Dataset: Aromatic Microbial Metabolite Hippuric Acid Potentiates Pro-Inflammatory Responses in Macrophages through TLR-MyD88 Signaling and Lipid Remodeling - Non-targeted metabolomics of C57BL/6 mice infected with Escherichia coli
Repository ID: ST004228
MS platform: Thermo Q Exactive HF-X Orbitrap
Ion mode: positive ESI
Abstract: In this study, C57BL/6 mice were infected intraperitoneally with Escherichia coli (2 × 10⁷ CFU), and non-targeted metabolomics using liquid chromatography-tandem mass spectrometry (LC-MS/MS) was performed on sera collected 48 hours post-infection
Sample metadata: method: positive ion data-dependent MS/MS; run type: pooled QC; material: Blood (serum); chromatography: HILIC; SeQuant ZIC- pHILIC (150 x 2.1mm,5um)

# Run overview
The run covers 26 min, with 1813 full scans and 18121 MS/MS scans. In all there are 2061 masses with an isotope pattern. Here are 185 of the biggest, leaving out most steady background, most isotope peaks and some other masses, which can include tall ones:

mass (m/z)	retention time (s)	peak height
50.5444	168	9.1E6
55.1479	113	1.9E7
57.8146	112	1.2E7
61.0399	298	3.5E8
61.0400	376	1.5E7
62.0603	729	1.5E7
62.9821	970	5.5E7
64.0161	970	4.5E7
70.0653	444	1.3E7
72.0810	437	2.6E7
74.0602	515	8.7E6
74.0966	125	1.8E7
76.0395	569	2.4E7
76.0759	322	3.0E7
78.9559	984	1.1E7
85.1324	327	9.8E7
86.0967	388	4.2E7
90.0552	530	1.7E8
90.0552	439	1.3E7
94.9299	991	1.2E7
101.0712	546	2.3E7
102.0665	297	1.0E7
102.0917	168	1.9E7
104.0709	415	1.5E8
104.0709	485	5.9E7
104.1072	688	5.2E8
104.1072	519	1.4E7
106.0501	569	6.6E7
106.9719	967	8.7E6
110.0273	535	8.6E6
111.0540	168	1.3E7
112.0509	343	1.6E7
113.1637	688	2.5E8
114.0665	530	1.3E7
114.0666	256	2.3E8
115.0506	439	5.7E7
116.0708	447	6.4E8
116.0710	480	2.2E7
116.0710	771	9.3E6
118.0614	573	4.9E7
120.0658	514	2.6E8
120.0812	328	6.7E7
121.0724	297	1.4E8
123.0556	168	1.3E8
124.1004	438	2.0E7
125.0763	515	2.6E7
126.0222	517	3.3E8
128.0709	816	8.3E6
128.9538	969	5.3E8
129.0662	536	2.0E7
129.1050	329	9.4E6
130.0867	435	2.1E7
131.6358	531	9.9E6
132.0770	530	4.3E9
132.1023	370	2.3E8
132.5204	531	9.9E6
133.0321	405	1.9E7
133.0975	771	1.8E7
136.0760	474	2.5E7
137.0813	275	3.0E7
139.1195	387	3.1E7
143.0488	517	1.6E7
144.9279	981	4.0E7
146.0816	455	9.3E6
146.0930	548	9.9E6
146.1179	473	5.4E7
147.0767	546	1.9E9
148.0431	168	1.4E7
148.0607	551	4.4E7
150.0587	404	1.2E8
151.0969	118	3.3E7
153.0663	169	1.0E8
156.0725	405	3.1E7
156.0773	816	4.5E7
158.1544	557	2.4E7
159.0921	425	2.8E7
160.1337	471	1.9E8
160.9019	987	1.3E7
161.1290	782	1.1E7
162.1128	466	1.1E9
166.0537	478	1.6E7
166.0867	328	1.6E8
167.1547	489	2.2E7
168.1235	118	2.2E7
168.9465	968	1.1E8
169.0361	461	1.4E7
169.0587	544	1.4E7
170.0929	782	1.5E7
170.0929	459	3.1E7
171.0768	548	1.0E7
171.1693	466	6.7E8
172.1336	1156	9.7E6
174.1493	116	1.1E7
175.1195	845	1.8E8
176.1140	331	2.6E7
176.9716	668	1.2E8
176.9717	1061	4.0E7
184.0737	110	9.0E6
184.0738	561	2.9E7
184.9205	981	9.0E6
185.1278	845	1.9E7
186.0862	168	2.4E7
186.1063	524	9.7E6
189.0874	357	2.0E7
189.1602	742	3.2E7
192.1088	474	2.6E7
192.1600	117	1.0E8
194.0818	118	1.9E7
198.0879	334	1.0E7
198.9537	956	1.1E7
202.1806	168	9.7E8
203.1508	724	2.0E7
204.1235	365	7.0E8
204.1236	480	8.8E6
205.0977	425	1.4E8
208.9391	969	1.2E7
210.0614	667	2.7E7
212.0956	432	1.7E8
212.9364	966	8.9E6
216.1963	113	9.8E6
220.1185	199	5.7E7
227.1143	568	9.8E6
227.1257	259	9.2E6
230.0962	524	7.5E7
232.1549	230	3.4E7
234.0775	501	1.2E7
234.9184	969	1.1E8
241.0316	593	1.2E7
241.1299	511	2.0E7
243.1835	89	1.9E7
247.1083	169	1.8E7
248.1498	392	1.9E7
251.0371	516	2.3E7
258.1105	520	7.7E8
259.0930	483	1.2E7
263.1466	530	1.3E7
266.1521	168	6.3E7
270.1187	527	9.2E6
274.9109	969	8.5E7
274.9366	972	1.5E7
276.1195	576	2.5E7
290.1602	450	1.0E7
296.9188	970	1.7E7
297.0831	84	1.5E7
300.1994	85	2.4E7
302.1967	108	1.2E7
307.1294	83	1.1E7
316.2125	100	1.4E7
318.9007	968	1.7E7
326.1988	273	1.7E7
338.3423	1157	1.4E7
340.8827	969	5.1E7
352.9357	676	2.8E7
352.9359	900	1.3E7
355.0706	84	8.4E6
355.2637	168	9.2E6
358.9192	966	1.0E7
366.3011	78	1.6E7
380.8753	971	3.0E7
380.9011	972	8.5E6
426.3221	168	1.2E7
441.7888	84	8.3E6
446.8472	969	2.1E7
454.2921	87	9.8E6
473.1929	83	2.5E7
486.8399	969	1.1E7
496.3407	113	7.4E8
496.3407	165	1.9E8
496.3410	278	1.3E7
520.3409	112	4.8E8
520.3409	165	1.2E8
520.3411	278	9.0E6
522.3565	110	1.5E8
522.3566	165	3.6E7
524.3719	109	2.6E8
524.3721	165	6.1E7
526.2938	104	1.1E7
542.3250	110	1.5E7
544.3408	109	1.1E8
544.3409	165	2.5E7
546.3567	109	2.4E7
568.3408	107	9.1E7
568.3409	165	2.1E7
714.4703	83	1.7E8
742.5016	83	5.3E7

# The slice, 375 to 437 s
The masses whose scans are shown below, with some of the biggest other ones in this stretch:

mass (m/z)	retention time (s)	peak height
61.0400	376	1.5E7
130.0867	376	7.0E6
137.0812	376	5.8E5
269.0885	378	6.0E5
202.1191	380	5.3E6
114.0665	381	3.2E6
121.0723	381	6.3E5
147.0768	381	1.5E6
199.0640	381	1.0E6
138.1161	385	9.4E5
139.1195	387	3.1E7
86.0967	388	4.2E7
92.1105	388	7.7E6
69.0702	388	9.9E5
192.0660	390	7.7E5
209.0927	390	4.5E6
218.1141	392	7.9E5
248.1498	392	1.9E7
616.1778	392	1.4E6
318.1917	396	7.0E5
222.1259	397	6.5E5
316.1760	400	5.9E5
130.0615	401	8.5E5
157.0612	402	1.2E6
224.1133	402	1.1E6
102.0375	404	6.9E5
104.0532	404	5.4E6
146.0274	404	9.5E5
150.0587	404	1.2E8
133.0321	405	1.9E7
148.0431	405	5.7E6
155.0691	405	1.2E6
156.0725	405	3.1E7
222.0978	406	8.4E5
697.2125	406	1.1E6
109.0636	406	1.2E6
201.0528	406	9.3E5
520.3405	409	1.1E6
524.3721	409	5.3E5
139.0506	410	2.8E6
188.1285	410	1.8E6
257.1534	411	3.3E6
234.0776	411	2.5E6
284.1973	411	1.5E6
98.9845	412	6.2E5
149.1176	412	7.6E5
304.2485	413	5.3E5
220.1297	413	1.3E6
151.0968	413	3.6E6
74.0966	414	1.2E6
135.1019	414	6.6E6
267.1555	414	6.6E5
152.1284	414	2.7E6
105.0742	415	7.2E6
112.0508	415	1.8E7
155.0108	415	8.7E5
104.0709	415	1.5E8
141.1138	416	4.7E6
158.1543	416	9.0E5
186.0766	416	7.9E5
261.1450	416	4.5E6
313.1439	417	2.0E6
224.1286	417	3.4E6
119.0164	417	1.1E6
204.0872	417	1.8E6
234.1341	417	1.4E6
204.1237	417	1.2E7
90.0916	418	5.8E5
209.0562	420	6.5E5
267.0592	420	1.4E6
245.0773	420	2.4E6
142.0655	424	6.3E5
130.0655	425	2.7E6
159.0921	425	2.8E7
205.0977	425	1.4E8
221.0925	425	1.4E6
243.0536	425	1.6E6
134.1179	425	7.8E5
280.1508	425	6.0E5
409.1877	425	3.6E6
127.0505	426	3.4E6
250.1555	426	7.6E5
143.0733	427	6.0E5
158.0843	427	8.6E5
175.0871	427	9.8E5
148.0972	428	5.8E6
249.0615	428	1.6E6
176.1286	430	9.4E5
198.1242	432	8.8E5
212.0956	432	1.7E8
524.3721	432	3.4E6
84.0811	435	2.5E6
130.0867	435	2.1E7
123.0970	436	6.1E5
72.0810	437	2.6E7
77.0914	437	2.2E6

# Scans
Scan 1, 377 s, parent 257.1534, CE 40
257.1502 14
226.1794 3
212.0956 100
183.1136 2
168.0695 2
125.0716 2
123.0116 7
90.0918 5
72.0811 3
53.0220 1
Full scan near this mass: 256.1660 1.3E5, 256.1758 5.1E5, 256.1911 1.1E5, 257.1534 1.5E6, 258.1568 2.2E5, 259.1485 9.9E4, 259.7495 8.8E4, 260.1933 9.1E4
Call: Neutral losses: C2H7N to 212.0956. By mass alone: 90.0918 C4H12NO+.

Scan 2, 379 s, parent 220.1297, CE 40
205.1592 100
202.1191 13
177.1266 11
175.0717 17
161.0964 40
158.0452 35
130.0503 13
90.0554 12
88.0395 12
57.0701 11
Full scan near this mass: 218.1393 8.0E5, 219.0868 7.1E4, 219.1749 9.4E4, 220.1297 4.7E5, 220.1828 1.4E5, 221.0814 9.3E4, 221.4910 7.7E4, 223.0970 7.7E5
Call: Neutral losses: H2O to 202.1191, C2H7N to 175.0717. Tentative composition C8H18N3O4+. Another ion of the same compound would help confirm this. Much of the strong signal is not assigned to this ion.

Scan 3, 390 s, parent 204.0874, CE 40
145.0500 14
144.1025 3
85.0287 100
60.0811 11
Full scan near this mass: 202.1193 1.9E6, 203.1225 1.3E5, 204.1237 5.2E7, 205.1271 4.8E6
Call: Assigned product ions: 145.0500 C6H9O4+, 85.0287 C4H5O2+. The ion is C8H14NO5+.

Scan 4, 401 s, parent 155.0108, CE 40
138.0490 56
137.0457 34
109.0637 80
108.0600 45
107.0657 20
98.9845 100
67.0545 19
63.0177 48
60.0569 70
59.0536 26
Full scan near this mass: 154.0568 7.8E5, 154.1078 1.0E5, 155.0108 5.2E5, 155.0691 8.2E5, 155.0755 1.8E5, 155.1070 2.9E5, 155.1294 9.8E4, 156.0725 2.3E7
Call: Tentative composition C3H8O5P+. This spectrum alone may not be enough to confirm it. Much of the strong signal is not assigned to this ion. The spectrum may be mixed.

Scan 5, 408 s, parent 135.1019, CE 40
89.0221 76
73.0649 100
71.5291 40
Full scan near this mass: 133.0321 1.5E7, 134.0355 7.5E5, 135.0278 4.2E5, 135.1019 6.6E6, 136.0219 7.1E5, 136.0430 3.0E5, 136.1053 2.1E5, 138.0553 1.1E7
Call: The ion is C6H15O3+. A better scan would help confirm this. Much of the strong signal is not assigned to this ion.

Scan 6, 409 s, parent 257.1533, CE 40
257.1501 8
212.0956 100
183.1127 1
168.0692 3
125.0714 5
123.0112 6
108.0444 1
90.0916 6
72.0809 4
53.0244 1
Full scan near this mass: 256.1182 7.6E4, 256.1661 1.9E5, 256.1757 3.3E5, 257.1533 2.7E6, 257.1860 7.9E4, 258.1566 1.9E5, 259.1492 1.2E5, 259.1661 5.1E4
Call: Neutral losses: C2H7N to 212.0956. By mass alone: 90.0916 C4H12NO+.

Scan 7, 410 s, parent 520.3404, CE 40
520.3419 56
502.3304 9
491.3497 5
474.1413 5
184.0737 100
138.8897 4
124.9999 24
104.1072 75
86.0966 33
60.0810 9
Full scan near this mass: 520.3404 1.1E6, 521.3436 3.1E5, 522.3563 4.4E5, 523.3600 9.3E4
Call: Assigned product ions: 184.0737 C5H15NO4P+, 104.1072 C5H14NO+, 86.0966 C5H12N+. Fragments are those of a lysophosphatidylcholine. Mass fits LPC 18:2, C26H50NO7P, as [M+H]+.

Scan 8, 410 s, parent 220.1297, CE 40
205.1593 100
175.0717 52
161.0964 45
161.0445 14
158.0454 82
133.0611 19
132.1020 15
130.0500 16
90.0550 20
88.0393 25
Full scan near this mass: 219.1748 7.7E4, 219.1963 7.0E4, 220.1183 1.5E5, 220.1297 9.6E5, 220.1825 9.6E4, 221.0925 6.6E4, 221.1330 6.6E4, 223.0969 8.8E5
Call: Neutral losses: C2H7N to 175.0717. By mass alone: 132.1020 C6H14NO2+, 130.0500 C5H8NO3+, 90.0550 C3H8NO2+, 88.0393 C3H6NO2+.

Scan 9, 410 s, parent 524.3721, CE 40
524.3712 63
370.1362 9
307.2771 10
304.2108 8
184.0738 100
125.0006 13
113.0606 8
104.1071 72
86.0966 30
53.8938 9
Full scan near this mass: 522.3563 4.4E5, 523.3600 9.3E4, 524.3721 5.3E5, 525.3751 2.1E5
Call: Fragment formulas: 184.0738 C5H15NO4P+, 104.1071 C5H14NO+. [M+H]+ of LPC 18:0, C26H54NO7P (rule-based lipid annotation).

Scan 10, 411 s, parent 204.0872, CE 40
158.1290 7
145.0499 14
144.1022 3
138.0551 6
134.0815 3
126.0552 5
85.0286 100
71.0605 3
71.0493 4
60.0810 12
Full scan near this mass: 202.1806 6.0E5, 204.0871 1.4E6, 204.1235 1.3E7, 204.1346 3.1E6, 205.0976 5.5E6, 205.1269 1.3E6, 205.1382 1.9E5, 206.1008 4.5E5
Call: Fragments: 145.0499 C6H9O4+, 85.0286 C4H5O2+. The ion is C8H14NO5+.

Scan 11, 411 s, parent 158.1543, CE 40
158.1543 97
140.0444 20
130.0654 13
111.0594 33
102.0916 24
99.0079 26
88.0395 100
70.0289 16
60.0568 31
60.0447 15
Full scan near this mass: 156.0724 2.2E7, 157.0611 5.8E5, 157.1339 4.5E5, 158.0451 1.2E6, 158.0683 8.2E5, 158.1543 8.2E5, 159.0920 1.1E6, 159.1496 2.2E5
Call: Fragments: 102.0916 C5H12NO+, 60.0447 C2H6NO+. Likely formula C9H19NO ([M+H]+, ion C9H20NO+). Much of the strong signal is not assigned to this ion. The spectrum may be mixed.

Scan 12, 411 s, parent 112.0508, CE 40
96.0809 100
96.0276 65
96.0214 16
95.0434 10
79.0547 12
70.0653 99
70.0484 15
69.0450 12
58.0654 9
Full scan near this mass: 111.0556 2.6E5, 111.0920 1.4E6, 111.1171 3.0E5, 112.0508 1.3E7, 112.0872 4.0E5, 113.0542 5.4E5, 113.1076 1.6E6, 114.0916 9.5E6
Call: Neutral losses: HNCO to 69.0450. Likely formula C4H5N3O ([M+H]+, ion C4H6N3O+). Much of the strong signal is not assigned to this ion.

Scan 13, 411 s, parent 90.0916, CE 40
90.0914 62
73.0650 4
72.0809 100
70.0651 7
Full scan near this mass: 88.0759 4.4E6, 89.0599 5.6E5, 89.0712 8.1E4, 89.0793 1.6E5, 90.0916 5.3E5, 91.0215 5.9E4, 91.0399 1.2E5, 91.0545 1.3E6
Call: Fragments: 73.0650 C4H9O+, 72.0809 C4H10N+. The ion is C4H12NO+. Likely class: Organonitrogen compounds. Possibly formed in the source.

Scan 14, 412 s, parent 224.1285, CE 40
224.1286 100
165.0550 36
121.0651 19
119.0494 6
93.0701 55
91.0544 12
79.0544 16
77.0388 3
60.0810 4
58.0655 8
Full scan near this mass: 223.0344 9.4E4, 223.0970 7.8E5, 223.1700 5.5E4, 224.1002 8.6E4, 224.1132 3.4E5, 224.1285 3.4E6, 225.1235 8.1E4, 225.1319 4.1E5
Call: Fragments: 165.0550 C9H9O3+, 121.0651 C8H9O+, 93.0701 C7H9+, 79.0544 C6H7+. The ion is C12H18NO3+.
Ranked candidates for C12H18NO3 [M]+:
  tyrosine betaine, C[N+](C)(C)C(Cc1ccc(O)cc1)C(=O)O (0.10)
  C[N+](C)(C)CC(OC(=O)O)c1ccccc1 (in silico) (0.05)
  not listed (0.85)

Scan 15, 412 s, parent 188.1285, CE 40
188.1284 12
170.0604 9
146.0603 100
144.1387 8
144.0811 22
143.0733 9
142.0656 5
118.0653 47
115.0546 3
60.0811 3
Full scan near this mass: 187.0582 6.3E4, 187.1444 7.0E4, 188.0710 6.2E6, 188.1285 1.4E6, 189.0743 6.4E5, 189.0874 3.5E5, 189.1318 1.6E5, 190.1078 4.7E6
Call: The ion is C9H18NO3+. A better scan would help confirm this. Much of the strong signal is not assigned to this ion. The spectrum may be mixed.

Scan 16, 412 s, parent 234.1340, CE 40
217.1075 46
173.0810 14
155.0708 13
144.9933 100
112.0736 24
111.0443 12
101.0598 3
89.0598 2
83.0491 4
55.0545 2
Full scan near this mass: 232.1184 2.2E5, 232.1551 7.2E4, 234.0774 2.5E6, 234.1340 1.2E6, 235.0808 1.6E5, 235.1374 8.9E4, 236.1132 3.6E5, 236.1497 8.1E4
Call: Neutral losses: NH3 to 217.1075. Assigned product ions: 217.1075 C10H17O5+, 173.0810 C8H13O4+, 155.0708 C8H11O3+, 111.0443 C6H7O2+. The ion is C10H20NO5+. The spectrum may be mixed.

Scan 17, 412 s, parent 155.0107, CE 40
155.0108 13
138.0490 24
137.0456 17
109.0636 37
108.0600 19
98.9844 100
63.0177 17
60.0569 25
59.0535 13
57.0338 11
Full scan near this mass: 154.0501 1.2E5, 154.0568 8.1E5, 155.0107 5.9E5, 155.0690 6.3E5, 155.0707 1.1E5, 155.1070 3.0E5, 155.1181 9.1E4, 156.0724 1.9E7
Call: Tentative composition C3H8O5P+. A better scan would help confirm this. The spectrum may be mixed.

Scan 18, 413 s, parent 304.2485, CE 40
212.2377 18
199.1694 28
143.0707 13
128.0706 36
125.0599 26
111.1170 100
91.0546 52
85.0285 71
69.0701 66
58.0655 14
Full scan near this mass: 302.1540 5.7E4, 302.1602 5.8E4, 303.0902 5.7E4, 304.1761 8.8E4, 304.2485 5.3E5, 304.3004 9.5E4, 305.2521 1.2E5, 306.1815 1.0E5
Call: The ion is C16H34NO4+. A better scan would help confirm this.

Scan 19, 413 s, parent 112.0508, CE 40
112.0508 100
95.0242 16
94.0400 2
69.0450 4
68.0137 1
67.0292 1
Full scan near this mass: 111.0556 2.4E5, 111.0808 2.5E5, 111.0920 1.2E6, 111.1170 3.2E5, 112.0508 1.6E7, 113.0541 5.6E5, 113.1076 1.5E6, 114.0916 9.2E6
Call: Assigned product ions: 95.0242 C4H3N2O+, 94.0400 C4H4N3+, 69.0450 C3H5N2+. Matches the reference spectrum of Cytosine. Formula C4H5N3O, ion [M+H]+, structure N=c1ccnc(O)[nH]1. Belongs to Organoheterocyclic compounds > Diazines.

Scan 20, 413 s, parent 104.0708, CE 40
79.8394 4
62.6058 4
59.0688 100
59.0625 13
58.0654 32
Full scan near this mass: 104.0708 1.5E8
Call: Neutral losses: CH2O2 to 58.0654. The ion is C4H10NO2+. Much of the strong signal is not assigned to this ion.

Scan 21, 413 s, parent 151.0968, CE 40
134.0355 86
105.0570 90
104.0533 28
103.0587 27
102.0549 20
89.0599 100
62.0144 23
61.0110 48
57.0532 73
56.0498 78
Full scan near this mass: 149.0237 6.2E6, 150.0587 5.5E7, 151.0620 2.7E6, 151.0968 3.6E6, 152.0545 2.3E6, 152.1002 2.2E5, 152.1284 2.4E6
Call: [M+H]+ of C6H14O4; best candidate, uncertain: Triethylene glycol, OCCOCCOCCO. Much of the strong signal is not assigned to this ion.

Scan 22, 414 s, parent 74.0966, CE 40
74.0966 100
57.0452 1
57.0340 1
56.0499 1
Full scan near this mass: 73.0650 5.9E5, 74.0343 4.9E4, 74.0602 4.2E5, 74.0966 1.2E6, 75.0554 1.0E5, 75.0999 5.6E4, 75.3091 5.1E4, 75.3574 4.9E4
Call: The ion is C4H12N+. A better scan would help confirm this.

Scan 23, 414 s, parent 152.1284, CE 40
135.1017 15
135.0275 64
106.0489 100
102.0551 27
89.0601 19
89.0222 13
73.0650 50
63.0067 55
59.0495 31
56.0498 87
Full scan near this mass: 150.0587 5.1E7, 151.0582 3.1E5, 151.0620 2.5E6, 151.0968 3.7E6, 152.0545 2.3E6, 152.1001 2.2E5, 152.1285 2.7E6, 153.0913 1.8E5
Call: Assigned ions: 73.0650 C4H9O+, 59.0495 C3H7O+. The ion is C6H18NO3+. The spectrum may be mixed.

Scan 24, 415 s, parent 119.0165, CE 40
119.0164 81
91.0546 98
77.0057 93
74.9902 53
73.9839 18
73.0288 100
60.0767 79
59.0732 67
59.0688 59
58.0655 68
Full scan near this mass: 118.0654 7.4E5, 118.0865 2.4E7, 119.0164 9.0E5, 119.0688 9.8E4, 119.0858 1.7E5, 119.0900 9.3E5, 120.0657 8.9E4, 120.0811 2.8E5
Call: Neutral losses: C2H2O to 77.0057. By mass alone: 73.0288 C3H5O2+. The spectrum may be mixed.

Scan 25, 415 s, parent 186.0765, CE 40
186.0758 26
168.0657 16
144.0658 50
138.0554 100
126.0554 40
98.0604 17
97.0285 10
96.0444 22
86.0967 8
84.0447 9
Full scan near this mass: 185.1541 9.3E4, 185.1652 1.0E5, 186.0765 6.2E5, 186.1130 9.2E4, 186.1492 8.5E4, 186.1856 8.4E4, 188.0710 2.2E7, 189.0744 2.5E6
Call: Assigned product ions: 144.0658 C6H10NO3+, 138.0554 C7H8NO2+, 126.0554 C6H8NO2+. The ion is C8H12NO4+. Likely class: Organooxygen compounds.

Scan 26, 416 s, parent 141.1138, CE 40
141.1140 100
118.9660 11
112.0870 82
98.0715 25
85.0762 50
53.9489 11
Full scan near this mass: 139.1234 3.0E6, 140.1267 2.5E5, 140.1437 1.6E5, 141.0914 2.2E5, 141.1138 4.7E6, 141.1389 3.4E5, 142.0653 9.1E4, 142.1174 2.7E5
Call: [M+H]+ of C6H12N4; probably Methenamine, C1N2CN3CN1CN(C2)C3 or a near isomer.
Ranked candidates for C6H12N4 [M+H]+:
  Methenamine, C1N2CN3CN1CN(C2)C3 (0.20)
  not listed (0.80)

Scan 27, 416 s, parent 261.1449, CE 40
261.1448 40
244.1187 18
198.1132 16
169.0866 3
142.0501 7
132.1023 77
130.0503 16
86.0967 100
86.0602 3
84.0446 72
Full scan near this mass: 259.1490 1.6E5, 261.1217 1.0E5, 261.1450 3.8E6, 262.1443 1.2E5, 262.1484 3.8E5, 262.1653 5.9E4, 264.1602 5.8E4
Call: Fragment formulas: 132.1023 C6H14NO2+, 86.0967 C5H12N+. gamma-Glutamylleucine, C11H20N2O5, [M+H]+, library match (level 2). SMILES C(C(C)C)C(NC(=O)CCC(N)C(=O)O)C(=O)O Stereochemistry is not determined.

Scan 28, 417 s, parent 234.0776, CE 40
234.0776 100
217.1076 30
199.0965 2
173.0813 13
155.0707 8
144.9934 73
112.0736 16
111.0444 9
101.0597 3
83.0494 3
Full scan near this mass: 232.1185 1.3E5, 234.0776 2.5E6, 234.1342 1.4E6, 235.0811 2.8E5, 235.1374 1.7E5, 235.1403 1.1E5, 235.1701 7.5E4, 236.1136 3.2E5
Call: Fragments: 144.9934 C3H6NaO3S+, 112.0736 C4H11NNaO+, 111.0444 C6H7O2+. Likely formula C7H17NO4S ([M+Na]+, ion C7H17NNaO4S+). Likely class: Organic sulfonic acids and derivatives.
Ranked candidates for C7H17NO4S [M+Na]+:
  C[N+](C)(CCO)CCCS(=O)(=O)[O-] (0.35)
  not listed (0.65)

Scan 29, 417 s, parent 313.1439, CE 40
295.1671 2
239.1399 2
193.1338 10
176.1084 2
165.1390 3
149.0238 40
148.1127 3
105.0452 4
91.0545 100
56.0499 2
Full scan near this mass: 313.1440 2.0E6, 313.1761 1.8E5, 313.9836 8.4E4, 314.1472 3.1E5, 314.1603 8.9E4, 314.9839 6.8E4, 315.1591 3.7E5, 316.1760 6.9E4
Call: Assigned product ions: 149.0238 C8H5O3+, 91.0545 C7H7+. [M+H]+ of C19H20O4; probably Benzyl butyl phthalate, CCCCOC(=O)c1ccccc1C(=O)OCc1ccccc1 or a near isomer. Likely class: Benzene and substituted derivatives.

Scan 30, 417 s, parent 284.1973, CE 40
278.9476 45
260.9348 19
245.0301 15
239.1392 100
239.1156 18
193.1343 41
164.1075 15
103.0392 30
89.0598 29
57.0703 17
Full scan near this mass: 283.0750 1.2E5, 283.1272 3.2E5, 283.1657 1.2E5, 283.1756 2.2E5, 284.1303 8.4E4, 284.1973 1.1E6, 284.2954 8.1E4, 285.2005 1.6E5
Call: Neutral losses: C2H7N to 239.1392, C3H9NO2 to 193.1343. By mass alone: 164.1075 C10H14NO+, 103.0392 C4H7O3+, 89.0598 C4H9O2+, 57.0703 C4H9+. Commonly read as 89.0598 (polyethylene glycol unit), though other structures fit.

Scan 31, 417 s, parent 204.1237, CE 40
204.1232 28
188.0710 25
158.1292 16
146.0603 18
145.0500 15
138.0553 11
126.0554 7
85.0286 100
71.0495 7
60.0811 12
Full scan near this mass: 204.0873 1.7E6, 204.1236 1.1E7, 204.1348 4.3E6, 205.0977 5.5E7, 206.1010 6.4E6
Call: The ion is C9H18NO4+.

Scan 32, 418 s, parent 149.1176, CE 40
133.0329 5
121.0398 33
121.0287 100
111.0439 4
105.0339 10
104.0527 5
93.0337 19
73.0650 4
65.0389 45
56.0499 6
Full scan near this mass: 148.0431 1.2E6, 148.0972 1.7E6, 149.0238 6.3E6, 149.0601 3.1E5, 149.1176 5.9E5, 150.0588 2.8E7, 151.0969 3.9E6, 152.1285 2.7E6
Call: Tentative composition C7H17O3+. The spectrum may be mixed.

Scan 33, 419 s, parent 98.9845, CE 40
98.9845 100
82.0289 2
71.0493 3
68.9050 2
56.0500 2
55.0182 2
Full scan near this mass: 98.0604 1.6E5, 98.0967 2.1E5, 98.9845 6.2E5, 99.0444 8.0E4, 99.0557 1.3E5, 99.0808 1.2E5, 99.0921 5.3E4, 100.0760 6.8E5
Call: Tentative composition H4O4P+. Possibly formed in the source.

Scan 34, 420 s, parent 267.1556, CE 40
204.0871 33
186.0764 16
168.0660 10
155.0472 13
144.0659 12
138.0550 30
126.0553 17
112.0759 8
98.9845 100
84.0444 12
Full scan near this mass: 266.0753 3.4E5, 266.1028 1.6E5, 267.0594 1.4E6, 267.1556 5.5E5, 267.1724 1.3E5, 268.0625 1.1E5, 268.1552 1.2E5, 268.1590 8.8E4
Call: No confident match or formula. The spectrum may be mixed.

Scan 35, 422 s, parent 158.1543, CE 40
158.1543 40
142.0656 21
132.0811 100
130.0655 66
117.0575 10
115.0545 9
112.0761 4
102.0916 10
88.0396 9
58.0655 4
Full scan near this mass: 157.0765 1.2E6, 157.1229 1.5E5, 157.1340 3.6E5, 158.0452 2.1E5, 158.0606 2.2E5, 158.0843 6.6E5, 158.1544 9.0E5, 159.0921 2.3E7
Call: Tentative composition C9H20NO+. Much of the strong signal is not assigned to this ion. The spectrum may be mixed.

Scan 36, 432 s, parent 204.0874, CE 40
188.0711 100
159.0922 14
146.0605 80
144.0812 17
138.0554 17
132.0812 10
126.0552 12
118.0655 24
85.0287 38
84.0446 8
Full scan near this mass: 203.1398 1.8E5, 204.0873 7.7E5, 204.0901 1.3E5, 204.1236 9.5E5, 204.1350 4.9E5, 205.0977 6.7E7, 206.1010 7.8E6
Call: By mass alone: 138.0554 C7H8NO2+, 126.0552 C6H8NO2+, 85.0287 C4H5O2+, 84.0446 C4H6NO+. The spectrum may be mixed.

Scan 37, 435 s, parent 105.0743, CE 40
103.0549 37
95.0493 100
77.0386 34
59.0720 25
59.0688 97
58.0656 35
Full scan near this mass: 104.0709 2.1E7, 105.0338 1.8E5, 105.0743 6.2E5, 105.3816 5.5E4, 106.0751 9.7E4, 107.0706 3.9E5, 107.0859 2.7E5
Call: Neutral losses: CH2O2 to 59.0688.

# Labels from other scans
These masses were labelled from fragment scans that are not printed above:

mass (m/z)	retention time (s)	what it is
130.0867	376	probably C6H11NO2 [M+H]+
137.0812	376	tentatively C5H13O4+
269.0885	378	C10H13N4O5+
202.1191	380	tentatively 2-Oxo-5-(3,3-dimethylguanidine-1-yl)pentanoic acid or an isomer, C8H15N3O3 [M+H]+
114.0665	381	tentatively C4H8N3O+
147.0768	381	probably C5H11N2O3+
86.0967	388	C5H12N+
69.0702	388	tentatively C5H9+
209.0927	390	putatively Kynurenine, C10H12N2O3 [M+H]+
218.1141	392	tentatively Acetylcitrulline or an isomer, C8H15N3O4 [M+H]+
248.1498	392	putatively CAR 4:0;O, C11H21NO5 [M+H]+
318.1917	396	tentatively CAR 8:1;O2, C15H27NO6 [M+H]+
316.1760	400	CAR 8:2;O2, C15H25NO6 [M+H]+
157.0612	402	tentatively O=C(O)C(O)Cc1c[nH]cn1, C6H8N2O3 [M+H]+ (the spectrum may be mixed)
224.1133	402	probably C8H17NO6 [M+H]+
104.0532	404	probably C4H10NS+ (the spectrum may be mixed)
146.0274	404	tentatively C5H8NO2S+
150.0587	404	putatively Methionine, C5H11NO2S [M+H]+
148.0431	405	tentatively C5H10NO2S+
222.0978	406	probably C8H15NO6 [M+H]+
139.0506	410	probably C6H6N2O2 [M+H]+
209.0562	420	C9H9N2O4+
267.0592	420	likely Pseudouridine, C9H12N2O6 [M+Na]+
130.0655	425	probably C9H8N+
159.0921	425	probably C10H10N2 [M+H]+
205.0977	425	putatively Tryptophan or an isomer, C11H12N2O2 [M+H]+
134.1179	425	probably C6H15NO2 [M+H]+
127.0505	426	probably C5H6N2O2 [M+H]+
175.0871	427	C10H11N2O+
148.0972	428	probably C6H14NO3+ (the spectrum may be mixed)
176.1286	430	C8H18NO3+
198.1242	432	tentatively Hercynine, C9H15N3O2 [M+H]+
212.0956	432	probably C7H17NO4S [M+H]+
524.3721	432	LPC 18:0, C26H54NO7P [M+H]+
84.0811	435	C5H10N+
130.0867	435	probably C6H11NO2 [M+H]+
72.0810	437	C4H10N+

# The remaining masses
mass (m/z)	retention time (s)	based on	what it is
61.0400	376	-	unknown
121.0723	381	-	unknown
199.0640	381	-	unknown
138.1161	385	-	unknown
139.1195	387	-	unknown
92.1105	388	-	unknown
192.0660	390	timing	probably [M+H-NH3]+ of the molecule that gives 209.0927 (putatively Kynurenine)
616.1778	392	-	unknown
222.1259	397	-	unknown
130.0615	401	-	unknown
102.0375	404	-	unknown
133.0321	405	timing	probably [M+H-NH3]+ of the molecule that gives 150.0587 (putatively Methionine)
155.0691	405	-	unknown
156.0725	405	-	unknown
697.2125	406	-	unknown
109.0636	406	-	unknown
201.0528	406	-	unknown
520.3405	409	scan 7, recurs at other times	LPC 18:2, C26H50NO7P [M+H]+ (perhaps background, or a peak's tail)
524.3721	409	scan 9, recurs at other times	LPC 18:0, C26H54NO7P [M+H]+ (perhaps background, or a peak's tail)
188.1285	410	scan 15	probably C9H18NO3+ (the spectrum may be mixed)
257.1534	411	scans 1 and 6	unknown
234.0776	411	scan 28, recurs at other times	probably C7H17NO4S [M+Na]+ (perhaps background, or a peak's tail)
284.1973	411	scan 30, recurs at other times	unknown (perhaps background, or a peak's tail)
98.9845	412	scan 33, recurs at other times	tentatively H4O4P+ (perhaps background, or a peak's tail)
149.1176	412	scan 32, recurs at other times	tentatively C7H17O3+ (the spectrum may be mixed) (perhaps background, or a peak's tail)
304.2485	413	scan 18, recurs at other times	probably C16H34NO4+ (perhaps background, or a peak's tail)
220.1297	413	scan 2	tentatively C8H18N3O4+ (the spectrum may be mixed)
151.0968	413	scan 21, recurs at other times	tentatively Triethylene glycol, C6H14O4 [M+H]+ (the spectrum may be mixed), usually a lab contaminant (perhaps background, or a peak's tail)
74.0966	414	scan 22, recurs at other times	probably C4H12N+ (perhaps background, or a peak's tail)
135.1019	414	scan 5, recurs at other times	probably C6H15O3+ (the spectrum may be mixed) (perhaps background, or a peak's tail)
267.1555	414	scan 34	unknown
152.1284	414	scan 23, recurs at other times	probably C6H18NO3+ (the spectrum may be mixed) (perhaps background, or a peak's tail)
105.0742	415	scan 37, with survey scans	probably an isotope peak of 104.0709
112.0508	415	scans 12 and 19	putatively Cytosine, C4H5N3O [M+H]+
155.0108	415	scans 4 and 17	tentatively C3H8O5P+ (the spectrum may be mixed)
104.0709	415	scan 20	probably C4H10NO2+ (the spectrum may be mixed)
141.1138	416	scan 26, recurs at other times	likely Methenamine or an isomer, C6H12N4 [M+H]+, usually a lab contaminant (perhaps background, or a peak's tail)
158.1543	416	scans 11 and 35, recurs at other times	probably C9H19NO [M+H]+ (the spectrum may be mixed) (perhaps background, or a peak's tail)
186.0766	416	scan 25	C8H12NO4+
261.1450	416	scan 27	putatively gamma-Glutamylleucine or an isomer, C11H20N2O5 [M+H]+
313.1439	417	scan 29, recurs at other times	likely Benzyl butyl phthalate or an isomer, C19H20O4 [M+H]+, usually a lab contaminant (perhaps background, or a peak's tail)
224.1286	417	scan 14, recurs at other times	C12H18NO3+ (perhaps background, or a peak's tail)
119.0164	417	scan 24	unknown
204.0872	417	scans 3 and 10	C8H14NO5+
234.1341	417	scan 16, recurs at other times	probably C10H20NO5+ (the spectrum may be mixed) (perhaps background, or a peak's tail)
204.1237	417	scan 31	C9H18NO4+
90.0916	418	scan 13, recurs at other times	C4H12NO+ (perhaps background, or a peak's tail)
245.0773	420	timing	probably [M+H]+ of the molecule that gives 267.0592 (likely Pseudouridine)
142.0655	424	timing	probably [M+H-NH3]+ of the molecule that gives 159.0921 (C10H10N2)
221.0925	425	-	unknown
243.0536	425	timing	probably [M+K]+ of the molecule that gives 205.0977 (putatively Tryptophan or an isomer)
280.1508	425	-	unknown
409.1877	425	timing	probably [2M+H]+ of the molecule that gives 205.0977 (putatively Tryptophan or an isomer)
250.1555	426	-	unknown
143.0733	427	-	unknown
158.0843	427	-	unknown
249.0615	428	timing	probably [M+2Na-H]+ of the molecule that gives 205.0977 (putatively Tryptophan or an isomer)
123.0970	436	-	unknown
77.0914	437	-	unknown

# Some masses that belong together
- At 390 s, 2 masses probably come from one molecule, putatively Kynurenine (C10H12N2O3): 209.0927 [M+H]+ and 192.0660 [M+H-NH3]+.
- At 404 s, 2 masses probably come from one molecule, putatively Methionine (C5H11NO2S): 150.0587 [M+H]+ and 133.0321 [M+H-NH3]+.
- At 420 s, 2 masses probably come from one molecule, likely Pseudouridine (C9H12N2O6): 267.0592 [M+Na]+ and 245.0773 [M+H]+.
- At 425 s, 4 masses probably come from one molecule, putatively Tryptophan or an isomer (C11H12N2O2): 205.0977 [M+H]+, 243.0536 [M+K]+, 249.0615 [M+2Na-H]+ and 409.1877 [2M+H]+.
- At 425 s, 2 masses probably come from one molecule, C10H10N2: 159.0921 [M+H]+ and 142.0655 [M+H-NH3]+.